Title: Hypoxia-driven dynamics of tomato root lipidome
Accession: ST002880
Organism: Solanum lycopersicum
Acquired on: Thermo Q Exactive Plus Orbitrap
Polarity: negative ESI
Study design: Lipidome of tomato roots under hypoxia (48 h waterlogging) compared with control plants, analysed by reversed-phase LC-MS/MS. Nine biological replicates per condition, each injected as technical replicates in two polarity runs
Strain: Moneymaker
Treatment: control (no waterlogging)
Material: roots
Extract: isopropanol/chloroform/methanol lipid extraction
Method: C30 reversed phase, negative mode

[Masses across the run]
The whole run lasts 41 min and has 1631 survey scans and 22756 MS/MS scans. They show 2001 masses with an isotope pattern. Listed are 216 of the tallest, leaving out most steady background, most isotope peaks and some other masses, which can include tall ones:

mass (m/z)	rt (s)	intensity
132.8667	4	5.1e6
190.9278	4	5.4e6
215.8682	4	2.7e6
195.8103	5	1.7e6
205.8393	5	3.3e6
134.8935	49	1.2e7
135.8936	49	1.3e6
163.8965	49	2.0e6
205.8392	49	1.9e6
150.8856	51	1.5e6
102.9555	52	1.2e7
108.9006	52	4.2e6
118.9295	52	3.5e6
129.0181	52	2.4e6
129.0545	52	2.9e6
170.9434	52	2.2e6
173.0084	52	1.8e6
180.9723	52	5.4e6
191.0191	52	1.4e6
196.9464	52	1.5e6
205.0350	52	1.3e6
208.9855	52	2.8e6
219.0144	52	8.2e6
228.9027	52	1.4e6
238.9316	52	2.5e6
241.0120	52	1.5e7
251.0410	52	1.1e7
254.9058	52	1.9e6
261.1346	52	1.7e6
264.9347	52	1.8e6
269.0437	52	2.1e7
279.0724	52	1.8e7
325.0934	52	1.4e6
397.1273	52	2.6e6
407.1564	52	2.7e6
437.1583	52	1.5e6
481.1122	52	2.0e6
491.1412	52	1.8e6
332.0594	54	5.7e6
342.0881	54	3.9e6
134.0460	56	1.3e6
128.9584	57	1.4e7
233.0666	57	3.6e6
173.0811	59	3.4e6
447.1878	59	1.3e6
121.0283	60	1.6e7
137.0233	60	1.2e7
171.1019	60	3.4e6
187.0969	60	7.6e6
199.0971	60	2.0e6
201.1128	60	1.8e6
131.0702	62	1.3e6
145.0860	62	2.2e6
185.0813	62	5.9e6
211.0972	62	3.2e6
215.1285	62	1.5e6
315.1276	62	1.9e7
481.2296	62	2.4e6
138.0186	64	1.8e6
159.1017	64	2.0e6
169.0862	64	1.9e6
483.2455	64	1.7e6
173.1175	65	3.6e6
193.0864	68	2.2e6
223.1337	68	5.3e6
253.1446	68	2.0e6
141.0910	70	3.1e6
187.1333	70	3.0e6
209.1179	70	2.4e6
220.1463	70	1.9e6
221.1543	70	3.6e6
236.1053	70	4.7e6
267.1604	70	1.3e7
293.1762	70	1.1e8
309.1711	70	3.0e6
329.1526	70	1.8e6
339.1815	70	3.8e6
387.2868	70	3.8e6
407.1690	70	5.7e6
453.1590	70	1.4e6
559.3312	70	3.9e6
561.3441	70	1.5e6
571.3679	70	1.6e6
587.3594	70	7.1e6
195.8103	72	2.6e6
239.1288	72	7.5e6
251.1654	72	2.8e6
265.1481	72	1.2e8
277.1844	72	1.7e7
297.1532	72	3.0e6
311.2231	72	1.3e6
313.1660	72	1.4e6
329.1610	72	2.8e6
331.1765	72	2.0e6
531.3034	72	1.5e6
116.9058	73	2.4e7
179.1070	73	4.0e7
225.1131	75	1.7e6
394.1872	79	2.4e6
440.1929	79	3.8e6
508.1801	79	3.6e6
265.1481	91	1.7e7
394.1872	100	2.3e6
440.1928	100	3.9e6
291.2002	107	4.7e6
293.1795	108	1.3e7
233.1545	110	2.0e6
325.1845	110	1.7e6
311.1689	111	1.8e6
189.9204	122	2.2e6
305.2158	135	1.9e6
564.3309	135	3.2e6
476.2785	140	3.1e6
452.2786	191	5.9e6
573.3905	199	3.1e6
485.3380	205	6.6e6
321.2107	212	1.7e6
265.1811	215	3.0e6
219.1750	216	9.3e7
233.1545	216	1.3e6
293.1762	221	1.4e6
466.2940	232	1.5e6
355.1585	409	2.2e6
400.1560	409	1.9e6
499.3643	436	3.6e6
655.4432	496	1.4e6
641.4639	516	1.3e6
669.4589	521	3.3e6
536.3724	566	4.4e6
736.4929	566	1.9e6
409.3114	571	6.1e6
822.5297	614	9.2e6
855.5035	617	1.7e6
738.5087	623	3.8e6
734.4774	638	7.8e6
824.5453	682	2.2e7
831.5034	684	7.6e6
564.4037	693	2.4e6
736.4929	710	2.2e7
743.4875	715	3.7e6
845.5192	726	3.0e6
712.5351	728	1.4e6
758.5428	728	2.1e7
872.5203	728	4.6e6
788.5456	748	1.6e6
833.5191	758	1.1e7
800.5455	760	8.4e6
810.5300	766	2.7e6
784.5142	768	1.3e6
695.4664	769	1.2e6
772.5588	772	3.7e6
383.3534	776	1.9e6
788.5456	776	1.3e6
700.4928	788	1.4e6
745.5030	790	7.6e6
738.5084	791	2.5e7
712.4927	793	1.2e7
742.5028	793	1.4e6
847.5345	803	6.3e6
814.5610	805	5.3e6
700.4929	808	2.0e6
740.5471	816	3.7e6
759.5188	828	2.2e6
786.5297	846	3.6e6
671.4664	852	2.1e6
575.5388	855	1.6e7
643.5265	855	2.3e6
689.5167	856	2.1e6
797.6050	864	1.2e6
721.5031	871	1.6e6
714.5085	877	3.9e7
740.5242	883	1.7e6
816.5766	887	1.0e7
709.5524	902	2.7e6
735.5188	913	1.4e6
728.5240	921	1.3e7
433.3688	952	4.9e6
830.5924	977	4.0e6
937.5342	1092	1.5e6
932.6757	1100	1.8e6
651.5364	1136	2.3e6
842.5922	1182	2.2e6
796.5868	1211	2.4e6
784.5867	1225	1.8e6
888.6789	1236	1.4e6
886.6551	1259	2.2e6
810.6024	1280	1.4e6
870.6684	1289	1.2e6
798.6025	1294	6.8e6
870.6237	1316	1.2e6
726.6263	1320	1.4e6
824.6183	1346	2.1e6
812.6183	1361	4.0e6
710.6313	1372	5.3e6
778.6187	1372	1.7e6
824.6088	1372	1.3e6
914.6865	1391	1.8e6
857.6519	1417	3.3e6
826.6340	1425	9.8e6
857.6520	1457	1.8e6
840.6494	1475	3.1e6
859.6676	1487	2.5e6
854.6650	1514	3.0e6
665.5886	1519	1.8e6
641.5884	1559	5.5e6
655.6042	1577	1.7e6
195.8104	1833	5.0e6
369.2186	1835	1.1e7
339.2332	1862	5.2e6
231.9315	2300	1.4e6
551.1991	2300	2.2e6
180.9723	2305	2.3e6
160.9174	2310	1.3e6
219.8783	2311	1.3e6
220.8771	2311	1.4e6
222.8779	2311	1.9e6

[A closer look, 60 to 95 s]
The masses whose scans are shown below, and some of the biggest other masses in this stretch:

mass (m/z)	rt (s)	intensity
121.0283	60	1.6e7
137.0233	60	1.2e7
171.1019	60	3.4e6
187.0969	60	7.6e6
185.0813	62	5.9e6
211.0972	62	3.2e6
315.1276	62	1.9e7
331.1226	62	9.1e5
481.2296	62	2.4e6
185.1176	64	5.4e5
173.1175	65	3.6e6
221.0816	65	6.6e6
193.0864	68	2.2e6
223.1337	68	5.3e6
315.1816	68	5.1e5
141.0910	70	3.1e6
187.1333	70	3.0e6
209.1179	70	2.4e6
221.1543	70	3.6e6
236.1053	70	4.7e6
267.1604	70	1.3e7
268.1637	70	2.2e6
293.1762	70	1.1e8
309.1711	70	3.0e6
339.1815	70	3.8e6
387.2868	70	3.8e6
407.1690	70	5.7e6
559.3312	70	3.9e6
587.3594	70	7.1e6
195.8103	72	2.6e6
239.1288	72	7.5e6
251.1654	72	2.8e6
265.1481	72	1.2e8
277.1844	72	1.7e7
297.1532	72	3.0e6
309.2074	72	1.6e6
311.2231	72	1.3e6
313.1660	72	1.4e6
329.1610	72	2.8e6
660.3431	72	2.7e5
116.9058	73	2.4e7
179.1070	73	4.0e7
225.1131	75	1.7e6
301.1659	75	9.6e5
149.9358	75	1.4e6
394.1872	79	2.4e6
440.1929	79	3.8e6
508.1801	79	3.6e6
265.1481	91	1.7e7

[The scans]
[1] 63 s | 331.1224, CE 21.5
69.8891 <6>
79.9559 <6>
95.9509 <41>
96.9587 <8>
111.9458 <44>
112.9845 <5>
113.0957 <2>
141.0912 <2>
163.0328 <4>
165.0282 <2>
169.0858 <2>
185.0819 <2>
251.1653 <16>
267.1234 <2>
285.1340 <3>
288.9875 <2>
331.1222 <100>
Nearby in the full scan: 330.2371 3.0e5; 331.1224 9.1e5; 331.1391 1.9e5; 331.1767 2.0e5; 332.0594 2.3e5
C15H23O6S-; most likely C15H24O6S as [M-H]-. No structure assigned.

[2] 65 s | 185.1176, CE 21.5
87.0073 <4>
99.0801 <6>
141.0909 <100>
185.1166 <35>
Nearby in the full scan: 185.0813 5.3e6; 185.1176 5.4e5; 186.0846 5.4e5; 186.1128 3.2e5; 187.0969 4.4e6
Tentative formulas, best first: C4H18N4O2P-, score 0.12. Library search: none. The spectrum may be mixed.

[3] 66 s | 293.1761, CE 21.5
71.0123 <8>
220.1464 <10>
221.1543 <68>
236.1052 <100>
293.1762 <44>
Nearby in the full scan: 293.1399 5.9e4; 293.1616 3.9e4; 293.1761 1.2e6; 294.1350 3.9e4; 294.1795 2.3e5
The ion is C17H25O4-. Confidence 1.00.
Peak assignments:
- 293.1762 = C17H25O4- precursor
- 236.1052 = C13H16O4-•
- 221.1543 = C14H21O2- (loss of C3H4O2)

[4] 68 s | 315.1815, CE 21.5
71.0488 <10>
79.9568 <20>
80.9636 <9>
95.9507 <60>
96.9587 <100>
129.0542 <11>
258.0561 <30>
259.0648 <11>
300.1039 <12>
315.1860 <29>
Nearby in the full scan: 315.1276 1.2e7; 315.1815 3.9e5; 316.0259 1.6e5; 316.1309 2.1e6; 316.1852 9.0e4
Tentative composition C16H27O6-. A better scan would help confirm this. The spectrum may be mixed.

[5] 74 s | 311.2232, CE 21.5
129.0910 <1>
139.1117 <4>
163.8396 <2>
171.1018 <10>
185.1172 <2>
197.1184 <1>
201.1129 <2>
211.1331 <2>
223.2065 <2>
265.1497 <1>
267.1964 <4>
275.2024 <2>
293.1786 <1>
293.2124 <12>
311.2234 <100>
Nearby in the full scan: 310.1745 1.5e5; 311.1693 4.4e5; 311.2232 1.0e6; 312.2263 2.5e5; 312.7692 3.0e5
C18H31O4-; most likely C18H32O4 as [M-H]-. No structure assigned. Confidence 0.98.
Peak assignments:
- 311.2234 = C18H31O4- precursor
- 293.2124 = C18H29O3- (loss of H2O)
- 275.2024 = C18H27O2- (loss of 2 H2O)
- 267.1964 = C16H27O3- (loss of C2H4O)
- 223.2065 = C15H27O- (loss of C3H4O3)
- 211.1331 = C12H19O3- (loss of C6H12O)
- 201.1129 = C10H17O4- (loss of C8H14)
- 197.1184 = C11H17O3- (loss of C7H14O)
- 171.1018 = C9H15O3- (loss of C9H16O)

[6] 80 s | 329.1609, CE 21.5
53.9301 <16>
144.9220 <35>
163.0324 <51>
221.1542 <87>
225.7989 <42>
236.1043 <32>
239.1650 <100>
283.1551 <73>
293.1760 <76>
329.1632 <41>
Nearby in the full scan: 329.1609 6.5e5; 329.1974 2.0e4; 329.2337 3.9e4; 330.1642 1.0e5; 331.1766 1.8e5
The ion is C16H25O7-. Confidence 1.00.
Peak assignments:
- 329.1632 = C16H25O7- precursor
- 283.1551 = C15H23O5- (loss of CH2O2)
- 239.1650 = C14H23O3- (loss of C2H2O4)
- 221.1542 = C14H21O2- (loss of C2H4O5)

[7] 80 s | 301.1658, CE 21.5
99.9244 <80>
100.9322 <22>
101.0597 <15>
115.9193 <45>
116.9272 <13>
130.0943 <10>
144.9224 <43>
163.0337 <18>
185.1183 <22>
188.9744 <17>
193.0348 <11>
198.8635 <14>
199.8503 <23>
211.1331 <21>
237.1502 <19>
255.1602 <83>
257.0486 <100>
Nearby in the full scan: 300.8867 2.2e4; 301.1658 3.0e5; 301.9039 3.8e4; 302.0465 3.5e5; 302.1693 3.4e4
The ion is C15H25O6-. Some main peaks are unassigned, so the spectrum may be mixed.

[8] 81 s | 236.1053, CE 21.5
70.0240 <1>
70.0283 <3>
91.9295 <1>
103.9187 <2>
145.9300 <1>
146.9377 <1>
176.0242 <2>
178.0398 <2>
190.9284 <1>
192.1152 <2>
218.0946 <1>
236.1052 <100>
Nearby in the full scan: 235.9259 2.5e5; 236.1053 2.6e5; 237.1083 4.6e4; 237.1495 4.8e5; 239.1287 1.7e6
This mass peaks at the same time as that of scan 3, whose fragments include this mass, so it may be a piece broken off in the ion source. Going by this scan only: Precursor loses H2O to 218.0946, CO2 to 192.1152. Formula: undetermined. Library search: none. The spectrum may be mixed.

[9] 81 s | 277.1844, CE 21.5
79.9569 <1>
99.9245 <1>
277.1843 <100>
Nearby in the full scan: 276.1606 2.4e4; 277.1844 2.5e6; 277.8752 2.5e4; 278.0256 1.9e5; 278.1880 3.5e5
Tentative composition C14H29O3S-. A better scan would help confirm this. Confidence 0.70.
Candidates for C14H30O3S [M-H]-, with the chance of each:
- tetradecane-1-sulfonic acid, CCCCCCCCCCCCCCS(=O)(=O)O (22%)
- none of these (78%)

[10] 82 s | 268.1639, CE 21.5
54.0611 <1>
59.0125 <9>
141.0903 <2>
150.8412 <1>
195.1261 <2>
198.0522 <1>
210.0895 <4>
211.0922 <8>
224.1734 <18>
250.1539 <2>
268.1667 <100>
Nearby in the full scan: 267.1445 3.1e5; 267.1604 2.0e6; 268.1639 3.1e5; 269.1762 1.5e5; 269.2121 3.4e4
The ion is C15H23O4-. The selected precursor is its M+1 isotope peak.

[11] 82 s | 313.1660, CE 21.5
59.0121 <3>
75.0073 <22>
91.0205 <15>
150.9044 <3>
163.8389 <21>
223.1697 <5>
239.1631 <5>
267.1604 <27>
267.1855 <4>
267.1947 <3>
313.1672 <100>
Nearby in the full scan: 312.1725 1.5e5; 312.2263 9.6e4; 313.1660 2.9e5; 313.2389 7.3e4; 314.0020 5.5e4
Tentative composition C16H25O6-.

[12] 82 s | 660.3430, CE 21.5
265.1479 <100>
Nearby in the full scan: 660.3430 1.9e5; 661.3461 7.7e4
Tentative formulas, best first: C32H54NO11S-, score 0.74. The first would be C32H55NO11S as [M-H]-. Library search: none.

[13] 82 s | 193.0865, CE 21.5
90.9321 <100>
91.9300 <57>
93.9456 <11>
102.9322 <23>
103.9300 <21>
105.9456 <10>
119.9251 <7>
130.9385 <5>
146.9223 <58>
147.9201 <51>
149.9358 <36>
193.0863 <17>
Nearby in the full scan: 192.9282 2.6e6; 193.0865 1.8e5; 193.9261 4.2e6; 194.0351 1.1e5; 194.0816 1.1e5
Likely inorganic or metal-containing ion. Confidence 0.80. The spectrum may be mixed.

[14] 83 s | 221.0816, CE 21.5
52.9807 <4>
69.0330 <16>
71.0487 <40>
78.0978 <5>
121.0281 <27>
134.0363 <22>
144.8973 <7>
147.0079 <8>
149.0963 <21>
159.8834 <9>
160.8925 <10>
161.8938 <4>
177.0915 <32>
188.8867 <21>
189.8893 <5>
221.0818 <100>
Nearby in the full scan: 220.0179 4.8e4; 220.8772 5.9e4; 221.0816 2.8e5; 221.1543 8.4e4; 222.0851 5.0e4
[M-H]- of C12H14O4; best candidate, uncertain: Monobutyl phthalate, CCCCOC(=O)c1ccccc1C(=O)O.

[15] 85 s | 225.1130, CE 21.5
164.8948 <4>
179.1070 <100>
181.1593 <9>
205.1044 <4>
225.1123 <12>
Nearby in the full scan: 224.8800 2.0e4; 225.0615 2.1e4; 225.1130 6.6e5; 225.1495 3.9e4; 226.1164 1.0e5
Tentative composition C12H17O4-. A better scan would help confirm this. Confidence 0.83.
Peak assignments:
- 225.1123 = C12H17O4- precursor
- 179.1070 = C11H15O2- (loss of CH2O2)

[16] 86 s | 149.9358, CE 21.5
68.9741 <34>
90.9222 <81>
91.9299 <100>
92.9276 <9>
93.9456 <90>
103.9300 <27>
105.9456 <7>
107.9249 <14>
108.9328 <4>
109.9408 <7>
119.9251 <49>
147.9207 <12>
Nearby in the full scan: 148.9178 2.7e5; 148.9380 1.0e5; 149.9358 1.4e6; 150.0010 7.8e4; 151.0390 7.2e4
Likely inorganic or metal-containing ion. Confidence 0.80.

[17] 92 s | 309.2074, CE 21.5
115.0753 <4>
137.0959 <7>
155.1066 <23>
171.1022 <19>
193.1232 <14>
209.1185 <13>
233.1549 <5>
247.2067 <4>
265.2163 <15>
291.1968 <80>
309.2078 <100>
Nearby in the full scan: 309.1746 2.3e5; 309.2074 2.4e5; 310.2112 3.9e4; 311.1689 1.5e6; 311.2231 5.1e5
C18H29O4-; most likely C18H30O4 as [M-H]-. No structure assigned. Confidence 0.99. Class: Fatty Acyls.
Peak assignments:
- 309.2078 = C18H29O4- precursor
- 291.1968 = C18H27O3- (loss of H2O)
- 247.2067 = C17H27O- (loss of CH2O3)
- 233.1549 = C15H21O2- (loss of C3H8O2)
- 209.1185 = C12H17O3- (loss of C6H12O)
- 193.1232 = C12H17O2- (loss of C6H12O2)
- 171.1022 = C9H15O3- (loss of C9H14O)

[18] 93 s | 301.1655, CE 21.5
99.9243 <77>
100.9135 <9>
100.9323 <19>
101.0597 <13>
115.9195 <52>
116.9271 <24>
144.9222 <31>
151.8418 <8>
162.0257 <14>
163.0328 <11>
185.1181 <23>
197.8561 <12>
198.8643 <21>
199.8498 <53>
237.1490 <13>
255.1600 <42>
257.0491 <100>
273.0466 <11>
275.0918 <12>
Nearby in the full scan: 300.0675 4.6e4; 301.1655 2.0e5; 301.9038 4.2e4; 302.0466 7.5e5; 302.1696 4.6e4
The ion is C15H25O6-. Some main peaks are unassigned, so the spectrum may be mixed.

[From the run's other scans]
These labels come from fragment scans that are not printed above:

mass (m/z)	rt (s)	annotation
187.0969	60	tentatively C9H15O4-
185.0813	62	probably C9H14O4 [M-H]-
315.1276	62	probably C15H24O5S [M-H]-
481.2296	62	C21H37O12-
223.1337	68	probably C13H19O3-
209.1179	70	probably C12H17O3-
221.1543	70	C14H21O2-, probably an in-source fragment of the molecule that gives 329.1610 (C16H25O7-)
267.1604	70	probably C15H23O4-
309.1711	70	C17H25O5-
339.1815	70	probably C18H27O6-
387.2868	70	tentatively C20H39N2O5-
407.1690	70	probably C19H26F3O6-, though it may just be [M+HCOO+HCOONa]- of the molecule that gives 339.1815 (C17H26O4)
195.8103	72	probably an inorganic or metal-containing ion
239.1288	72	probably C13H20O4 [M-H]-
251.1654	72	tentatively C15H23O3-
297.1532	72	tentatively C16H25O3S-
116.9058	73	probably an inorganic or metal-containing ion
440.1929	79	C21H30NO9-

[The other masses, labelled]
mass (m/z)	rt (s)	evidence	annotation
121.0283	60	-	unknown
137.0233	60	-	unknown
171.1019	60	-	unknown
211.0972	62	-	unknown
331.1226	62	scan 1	probably C15H24O6S [M-H]-
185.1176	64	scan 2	unknown
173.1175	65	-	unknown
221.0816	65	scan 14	tentatively Monobutyl phthalate, C12H14O4 [M-H]-, usually a lab contaminant
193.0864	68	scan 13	probably an inorganic or metal-containing ion
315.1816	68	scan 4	tentatively C16H27O6- (the spectrum may be mixed)
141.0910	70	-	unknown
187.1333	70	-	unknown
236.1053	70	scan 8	unknown
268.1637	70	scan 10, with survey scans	probably an isotope peak of 267.1604
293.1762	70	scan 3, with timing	probably [M-H]- of the molecule that gives 339.1815 (C17H26O4)
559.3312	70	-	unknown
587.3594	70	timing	probably [2M-H]- of the molecule that gives 339.1815 (C17H26O4)
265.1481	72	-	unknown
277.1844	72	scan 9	tentatively C14H29O3S-
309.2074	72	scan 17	probably C18H30O4 [M-H]-
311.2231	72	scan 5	probably C18H32O4 [M-H]-
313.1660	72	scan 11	tentatively C16H25O6-
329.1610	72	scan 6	C16H25O7-
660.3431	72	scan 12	unknown
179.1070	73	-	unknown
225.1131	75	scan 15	tentatively C12H17O4-
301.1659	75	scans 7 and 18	probably C15H25O6- (the spectrum may be mixed)
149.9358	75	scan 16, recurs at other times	probably an inorganic or metal-containing ion (perhaps background, or a peak's tail)
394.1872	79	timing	probably [M-H]- of the molecule that gives 440.1929 (C20H29NO7)
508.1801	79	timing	probably [M+HCOO+HCOONa]- of the molecule that gives 440.1929 (C20H29NO7)
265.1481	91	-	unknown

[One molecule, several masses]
- At 70 s, 3 masses probably come from one molecule, C17H26O4: 339.1815 [M+HCOO]-, 293.1762 [M-H]- and 587.3594 [2M-H]-.
- At 79 s, 3 masses probably come from one molecule, C20H29NO7: 440.1929 [M+HCOO]-, 394.1872 [M-H]- and 508.1801 [M+HCOO+HCOONa]-.